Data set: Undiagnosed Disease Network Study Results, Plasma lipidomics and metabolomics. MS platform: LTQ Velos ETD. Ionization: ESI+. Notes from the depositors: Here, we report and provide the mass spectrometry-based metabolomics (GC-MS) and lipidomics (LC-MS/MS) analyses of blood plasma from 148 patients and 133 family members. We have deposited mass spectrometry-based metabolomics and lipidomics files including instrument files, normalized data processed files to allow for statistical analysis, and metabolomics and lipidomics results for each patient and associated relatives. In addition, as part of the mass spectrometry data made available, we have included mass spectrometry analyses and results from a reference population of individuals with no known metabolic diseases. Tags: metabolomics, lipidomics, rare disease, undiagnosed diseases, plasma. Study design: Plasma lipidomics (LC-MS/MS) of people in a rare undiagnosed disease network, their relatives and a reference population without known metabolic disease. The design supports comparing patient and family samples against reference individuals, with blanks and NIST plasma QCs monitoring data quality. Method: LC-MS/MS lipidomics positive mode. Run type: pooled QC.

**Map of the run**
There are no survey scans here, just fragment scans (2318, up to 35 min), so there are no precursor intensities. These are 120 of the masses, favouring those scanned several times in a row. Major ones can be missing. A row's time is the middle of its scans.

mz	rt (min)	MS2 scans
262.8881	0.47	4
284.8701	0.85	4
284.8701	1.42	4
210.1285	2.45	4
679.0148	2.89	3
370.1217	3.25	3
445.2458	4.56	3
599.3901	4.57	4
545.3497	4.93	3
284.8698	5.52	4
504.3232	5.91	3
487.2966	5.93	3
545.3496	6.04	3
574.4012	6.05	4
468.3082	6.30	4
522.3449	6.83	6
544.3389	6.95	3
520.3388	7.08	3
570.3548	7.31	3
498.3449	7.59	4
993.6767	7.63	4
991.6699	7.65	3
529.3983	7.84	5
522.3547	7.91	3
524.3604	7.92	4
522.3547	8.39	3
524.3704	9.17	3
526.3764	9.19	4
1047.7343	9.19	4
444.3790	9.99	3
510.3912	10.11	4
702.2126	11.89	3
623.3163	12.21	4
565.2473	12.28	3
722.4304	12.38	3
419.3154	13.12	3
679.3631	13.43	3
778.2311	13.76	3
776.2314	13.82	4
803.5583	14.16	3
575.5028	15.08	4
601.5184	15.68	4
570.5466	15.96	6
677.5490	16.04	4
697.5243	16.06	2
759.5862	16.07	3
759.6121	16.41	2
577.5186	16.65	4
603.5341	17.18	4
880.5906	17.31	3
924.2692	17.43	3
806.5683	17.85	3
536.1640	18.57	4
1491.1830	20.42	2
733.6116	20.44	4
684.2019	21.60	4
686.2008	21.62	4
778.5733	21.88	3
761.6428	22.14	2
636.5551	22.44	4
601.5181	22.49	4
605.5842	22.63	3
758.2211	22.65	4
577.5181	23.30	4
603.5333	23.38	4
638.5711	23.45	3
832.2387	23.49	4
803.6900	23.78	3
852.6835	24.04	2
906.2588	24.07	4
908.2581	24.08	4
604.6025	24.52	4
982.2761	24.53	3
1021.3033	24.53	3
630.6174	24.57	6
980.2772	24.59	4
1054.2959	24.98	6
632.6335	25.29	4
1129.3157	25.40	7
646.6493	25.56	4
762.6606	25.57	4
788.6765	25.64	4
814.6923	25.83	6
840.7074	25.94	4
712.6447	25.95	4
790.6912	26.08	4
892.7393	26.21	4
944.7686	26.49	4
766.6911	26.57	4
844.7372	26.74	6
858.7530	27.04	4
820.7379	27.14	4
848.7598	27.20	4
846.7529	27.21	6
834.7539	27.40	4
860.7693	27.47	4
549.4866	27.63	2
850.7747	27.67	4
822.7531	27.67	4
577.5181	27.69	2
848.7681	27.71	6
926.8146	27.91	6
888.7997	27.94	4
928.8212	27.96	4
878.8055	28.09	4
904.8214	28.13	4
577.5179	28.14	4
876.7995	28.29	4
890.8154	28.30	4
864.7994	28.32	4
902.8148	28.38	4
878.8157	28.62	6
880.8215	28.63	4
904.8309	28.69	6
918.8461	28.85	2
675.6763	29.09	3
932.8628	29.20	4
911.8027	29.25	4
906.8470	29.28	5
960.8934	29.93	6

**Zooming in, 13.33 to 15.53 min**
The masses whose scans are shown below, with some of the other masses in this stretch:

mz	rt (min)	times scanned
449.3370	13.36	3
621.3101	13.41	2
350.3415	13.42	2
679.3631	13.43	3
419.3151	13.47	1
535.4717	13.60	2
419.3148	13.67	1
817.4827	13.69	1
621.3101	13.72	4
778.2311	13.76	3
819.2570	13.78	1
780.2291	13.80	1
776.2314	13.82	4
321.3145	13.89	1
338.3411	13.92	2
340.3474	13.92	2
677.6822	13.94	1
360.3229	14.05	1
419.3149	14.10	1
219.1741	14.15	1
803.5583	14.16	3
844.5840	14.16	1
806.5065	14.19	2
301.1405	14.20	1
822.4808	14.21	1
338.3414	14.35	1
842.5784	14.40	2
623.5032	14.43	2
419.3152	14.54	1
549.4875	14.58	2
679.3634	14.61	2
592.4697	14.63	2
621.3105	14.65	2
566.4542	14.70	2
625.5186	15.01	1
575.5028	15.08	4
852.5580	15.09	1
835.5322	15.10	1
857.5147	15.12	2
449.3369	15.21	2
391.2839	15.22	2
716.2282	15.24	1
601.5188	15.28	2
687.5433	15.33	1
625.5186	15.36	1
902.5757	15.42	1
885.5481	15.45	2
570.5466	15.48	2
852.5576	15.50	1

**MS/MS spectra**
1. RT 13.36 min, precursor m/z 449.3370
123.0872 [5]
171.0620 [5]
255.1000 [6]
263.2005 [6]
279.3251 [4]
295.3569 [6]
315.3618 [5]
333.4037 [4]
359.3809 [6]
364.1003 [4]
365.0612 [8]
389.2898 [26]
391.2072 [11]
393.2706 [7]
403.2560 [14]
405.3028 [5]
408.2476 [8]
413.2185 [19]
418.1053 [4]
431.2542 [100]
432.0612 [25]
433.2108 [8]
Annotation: Ion formula probably C26H45N2O4+. This scan alone may not settle the call. Much of the strong signal is not assigned to this ion.

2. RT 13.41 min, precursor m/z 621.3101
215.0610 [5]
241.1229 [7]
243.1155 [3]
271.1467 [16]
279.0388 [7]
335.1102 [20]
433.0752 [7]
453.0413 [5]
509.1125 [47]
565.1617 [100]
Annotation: The ion is C33H51O7P2+. This scan alone may not settle the call. Much of the strong signal is not assigned to this ion.

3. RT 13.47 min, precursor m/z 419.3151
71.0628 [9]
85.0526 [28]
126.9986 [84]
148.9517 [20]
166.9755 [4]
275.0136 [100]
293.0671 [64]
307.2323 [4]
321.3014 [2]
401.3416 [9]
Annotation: The ion is C26H43O4+. This scan alone may not settle the call. Much of the strong signal is not assigned to this ion.

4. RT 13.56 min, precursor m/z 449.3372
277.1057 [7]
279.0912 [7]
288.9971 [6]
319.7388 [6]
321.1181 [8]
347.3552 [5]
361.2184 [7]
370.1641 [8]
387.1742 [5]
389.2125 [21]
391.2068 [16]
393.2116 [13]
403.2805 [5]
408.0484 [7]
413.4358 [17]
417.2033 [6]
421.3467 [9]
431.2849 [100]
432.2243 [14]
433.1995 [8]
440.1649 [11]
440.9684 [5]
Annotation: Ion formula probably C26H45N2O4+. This scan alone may not settle the call. Much of the strong signal is not assigned to this ion.

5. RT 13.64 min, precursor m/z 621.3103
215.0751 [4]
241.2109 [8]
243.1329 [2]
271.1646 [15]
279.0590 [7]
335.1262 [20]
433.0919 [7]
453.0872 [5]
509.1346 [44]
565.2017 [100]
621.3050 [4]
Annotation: The ion is C33H51O7P2+. This scan alone may not settle the call. Much of the strong signal is not assigned to this ion.

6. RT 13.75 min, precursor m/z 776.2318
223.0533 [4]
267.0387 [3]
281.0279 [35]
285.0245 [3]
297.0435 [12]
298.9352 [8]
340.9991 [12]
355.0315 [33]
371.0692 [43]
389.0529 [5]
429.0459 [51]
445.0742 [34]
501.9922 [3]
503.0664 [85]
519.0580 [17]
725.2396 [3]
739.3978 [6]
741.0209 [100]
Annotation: Likely siloxane background ion. This scan alone may not settle the call. Confidence 0.93.

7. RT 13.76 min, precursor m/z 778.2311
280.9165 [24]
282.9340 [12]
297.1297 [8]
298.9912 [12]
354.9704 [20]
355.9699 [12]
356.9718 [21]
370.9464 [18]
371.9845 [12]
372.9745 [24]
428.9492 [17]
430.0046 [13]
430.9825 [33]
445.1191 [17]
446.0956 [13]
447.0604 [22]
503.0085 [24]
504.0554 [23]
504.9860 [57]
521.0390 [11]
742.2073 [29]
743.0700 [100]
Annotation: Likely siloxane background ion. This scan alone may not settle the call. Confidence 0.93.

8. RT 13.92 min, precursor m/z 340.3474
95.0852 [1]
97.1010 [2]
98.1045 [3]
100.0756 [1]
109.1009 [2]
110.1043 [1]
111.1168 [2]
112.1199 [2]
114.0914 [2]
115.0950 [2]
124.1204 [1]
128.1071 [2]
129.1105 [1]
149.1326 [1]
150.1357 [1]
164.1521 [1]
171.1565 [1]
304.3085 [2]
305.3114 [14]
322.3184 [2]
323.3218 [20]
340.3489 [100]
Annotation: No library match. No formula scored well. Neutral losses: NH3 to 323.3218, H2O + NH3 to 305.3114. Small ions: 128.1071 C7H14NO+, 114.0914 C6H12NO+, 111.1168 C8H15+, 109.1009 C8H13+, 100.0756 C5H10NO+, 97.1010 C7H13+, 95.0852 C7H11+.

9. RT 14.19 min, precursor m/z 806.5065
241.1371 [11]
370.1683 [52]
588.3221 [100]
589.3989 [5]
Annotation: C48H69N3NaO6+; most likely C48H69N3O6 as [M+Na]+. No structure assigned. Confidence 0.75. Class: Benzene and substituted derivatives. This scan alone may not settle the call.

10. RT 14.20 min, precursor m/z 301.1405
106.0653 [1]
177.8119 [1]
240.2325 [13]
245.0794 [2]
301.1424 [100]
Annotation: Ion formula probably C16H22NaO4+.

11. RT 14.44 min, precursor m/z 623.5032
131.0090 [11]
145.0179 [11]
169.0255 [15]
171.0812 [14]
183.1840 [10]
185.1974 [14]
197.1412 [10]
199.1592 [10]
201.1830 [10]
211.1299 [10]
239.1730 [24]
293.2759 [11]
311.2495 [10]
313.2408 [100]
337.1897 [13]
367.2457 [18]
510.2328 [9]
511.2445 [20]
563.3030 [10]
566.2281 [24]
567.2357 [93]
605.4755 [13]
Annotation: The ion is C41H67O4+. This scan alone may not settle the call. Much of the strong signal is not assigned to this ion.

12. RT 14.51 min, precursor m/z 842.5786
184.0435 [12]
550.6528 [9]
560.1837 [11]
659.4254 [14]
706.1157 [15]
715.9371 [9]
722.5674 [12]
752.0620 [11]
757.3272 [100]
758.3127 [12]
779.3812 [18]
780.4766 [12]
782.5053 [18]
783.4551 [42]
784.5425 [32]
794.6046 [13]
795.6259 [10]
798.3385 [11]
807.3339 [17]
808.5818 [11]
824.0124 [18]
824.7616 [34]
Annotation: Ion formula probably C50H76N5O6+. Another ion of the same compound would help confirm this. Much of the strong signal is not assigned to this ion.

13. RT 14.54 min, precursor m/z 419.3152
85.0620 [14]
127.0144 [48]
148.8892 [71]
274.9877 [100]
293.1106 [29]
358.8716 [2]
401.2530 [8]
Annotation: The ion is C26H43O4+. This scan alone may not settle the call. Much of the strong signal is not assigned to this ion.

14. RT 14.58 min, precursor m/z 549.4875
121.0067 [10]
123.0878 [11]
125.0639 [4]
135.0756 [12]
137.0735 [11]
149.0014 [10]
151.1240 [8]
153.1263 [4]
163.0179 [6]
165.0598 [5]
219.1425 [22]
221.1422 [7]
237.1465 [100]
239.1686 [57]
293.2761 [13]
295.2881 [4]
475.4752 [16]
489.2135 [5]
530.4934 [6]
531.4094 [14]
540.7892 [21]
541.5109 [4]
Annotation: The ion is C35H65O4+. This scan alone may not settle the call. Much of the strong signal is not assigned to this ion.

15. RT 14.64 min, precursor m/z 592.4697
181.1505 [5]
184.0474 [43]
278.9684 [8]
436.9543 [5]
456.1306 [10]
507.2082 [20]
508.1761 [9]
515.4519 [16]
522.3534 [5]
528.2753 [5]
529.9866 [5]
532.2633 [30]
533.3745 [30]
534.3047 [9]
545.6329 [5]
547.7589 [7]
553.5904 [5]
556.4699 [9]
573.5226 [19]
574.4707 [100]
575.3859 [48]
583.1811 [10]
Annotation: The ion is C32H67NO6P+. This scan alone may not settle the call. Much of the strong signal is not assigned to this ion.

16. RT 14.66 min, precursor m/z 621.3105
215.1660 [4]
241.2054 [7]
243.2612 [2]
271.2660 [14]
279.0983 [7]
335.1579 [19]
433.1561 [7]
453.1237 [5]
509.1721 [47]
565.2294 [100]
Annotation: The ion is C33H51O7P2+. This scan alone may not settle the call. Much of the strong signal is not assigned to this ion.

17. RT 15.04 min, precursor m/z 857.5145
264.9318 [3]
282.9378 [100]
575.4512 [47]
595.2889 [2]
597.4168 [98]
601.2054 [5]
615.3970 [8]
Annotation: Ion formula probably C43H79NaO13P+. This scan alone may not settle the call.

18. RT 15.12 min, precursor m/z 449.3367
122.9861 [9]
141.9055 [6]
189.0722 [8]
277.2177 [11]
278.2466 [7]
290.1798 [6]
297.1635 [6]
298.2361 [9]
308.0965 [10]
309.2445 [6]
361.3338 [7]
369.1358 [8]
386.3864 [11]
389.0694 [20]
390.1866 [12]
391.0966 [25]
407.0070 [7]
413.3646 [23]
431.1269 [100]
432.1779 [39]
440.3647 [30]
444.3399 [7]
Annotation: Ion formula probably C26H45N2O4+. This scan alone may not settle the call. Much of the strong signal is not assigned to this ion.

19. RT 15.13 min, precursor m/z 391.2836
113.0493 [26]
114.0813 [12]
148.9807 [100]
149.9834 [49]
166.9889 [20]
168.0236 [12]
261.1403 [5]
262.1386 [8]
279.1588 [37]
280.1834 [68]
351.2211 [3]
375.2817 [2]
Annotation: Ion formula probably C24H39O4+. This scan alone may not settle the call. Much of the strong signal is not assigned to this ion.

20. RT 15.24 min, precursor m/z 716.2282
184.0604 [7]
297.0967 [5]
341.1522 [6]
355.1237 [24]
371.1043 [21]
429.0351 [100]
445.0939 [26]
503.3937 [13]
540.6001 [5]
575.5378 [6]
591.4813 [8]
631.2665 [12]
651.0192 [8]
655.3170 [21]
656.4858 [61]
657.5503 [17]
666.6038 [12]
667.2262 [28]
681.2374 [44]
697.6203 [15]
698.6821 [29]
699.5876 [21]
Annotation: Likely siloxane background ion. This scan alone may not settle the call. Confidence 0.93.

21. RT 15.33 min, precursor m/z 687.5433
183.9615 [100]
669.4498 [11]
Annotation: The ion is C38H76N2O6P+. This scan alone may not settle the call. Much of the strong signal is not assigned to this ion.

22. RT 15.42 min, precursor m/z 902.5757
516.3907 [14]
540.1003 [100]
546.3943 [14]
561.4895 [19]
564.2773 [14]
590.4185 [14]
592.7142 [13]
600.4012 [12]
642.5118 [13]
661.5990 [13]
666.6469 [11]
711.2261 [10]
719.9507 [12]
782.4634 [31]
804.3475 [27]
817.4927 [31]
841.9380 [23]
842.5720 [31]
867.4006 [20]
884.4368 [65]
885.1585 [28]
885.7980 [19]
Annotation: Ion formula probably C47H85NO13P+. Another ion of the same compound would help confirm this. Much of the strong signal is not assigned to this ion.

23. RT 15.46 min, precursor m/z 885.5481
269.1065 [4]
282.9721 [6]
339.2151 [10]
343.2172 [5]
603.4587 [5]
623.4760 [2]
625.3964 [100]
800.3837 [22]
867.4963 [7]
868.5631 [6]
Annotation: C47H82O13P+; most likely C47H81O13P as [M+H]+. No structure assigned. Confidence 0.89. Class: Glycerophospholipids. This scan alone may not settle the call.
Assigned peaks:
m/z 625.3964 C34H57O10+

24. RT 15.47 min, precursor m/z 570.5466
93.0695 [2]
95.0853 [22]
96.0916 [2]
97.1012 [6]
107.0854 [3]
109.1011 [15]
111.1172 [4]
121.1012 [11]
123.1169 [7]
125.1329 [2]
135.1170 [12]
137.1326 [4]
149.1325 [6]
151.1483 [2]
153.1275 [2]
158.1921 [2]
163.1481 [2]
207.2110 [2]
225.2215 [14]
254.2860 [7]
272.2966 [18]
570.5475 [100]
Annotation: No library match. No formula scored well. Small ions: 163.1481 C12H19+, 153.1275 C10H17O+, 151.1483 C11H19+, 149.1325 C11H17+, 137.1326 C10H17+, 135.1170 C10H15+, 125.1329 C9H17+, 123.1169 C9H15+, 121.1012 C9H13+, 111.1172 C8H15+, 109.1011 C8H13+, 107.0854 C8H11+, 97.1012 C7H13+, 95.0853 C7H11+, 93.0695 C7H9+.

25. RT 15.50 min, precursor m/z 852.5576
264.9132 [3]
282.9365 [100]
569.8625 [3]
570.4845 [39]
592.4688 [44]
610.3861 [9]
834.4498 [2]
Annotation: Ion formula probably C43H83NO13P+. Confidence 0.86. Class: Glycerophospholipids. Another ion of the same compound would help confirm this.
Assigned peaks:
m/z 592.4688 C32H67NO6P+

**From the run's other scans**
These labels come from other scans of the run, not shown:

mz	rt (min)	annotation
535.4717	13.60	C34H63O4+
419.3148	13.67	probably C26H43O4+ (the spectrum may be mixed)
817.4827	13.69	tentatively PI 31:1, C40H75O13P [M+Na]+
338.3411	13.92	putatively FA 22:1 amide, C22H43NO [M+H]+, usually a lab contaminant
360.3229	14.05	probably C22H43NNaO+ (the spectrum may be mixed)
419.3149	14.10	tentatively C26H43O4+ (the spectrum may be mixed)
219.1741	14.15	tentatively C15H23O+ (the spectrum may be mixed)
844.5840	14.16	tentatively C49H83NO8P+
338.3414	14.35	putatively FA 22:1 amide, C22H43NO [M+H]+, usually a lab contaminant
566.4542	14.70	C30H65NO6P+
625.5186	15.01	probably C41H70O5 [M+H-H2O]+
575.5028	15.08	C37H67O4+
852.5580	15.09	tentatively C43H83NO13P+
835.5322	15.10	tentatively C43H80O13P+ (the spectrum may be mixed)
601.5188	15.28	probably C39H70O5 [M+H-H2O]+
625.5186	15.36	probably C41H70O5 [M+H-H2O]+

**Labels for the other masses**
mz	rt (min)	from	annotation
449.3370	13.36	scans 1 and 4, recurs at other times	tentatively C26H45N2O4+ (the spectrum may be mixed) (perhaps background, or a peak's tail)
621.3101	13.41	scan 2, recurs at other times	probably C33H51O7P2+ (the spectrum may be mixed) (perhaps background, or a peak's tail)
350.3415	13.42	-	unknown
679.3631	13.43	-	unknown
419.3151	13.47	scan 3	probably C26H43O4+ (the spectrum may be mixed)
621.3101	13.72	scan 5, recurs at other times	probably C33H51O7P2+ (the spectrum may be mixed) (perhaps background, or a peak's tail)
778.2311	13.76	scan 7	probably a siloxane background ion
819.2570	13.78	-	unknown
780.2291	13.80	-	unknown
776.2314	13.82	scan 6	probably a siloxane background ion
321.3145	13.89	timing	probably [M+H-NH3]+ of the molecule that gives 338.3411 (putatively FA 22:1 amide), usually a lab contaminant
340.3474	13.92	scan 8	unknown
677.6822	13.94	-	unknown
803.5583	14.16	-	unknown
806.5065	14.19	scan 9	probably C48H69N3O6 [M+Na]+
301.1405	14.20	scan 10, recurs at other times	tentatively C16H22NaO4+ (perhaps background, or a peak's tail)
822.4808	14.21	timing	probably [M+K]+ of the molecule that gives 806.5065 (C48H69N3O6)
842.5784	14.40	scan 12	tentatively C50H76N5O6+ (the spectrum may be mixed)
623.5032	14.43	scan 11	probably C41H67O4+ (the spectrum may be mixed)
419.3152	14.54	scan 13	probably C26H43O4+ (the spectrum may be mixed)
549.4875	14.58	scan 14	probably C35H65O4+ (the spectrum may be mixed)
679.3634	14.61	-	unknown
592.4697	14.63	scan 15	probably C32H67NO6P+ (the spectrum may be mixed)
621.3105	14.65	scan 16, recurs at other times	probably C33H51O7P2+ (the spectrum may be mixed) (perhaps background, or a peak's tail)
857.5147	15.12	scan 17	tentatively C43H79NaO13P+
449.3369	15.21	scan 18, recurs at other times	tentatively C26H45N2O4+ (the spectrum may be mixed) (perhaps background, or a peak's tail)
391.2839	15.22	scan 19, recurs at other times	tentatively C24H39O4+ (the spectrum may be mixed) (perhaps background, or a peak's tail)
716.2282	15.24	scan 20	probably a siloxane background ion
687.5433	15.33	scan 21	probably C38H76N2O6P+ (the spectrum may be mixed)
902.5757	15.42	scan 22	tentatively C47H85NO13P+ (the spectrum may be mixed)
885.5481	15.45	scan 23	probably C47H81O13P [M+H]+
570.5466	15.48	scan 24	unknown
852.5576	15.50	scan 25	tentatively C43H83NO13P+

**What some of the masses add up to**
- At 13.92 min, 2 masses probably come from one molecule, putatively FA 22:1 amide (C22H43NO), usually a lab contaminant: 338.3411 [M+H]+ and 321.3145 [M+H-NH3]+.
- At 14.19 min, 2 masses probably come from one molecule, C48H69N3O6: 806.5065 [M+Na]+ and 822.4808 [M+K]+.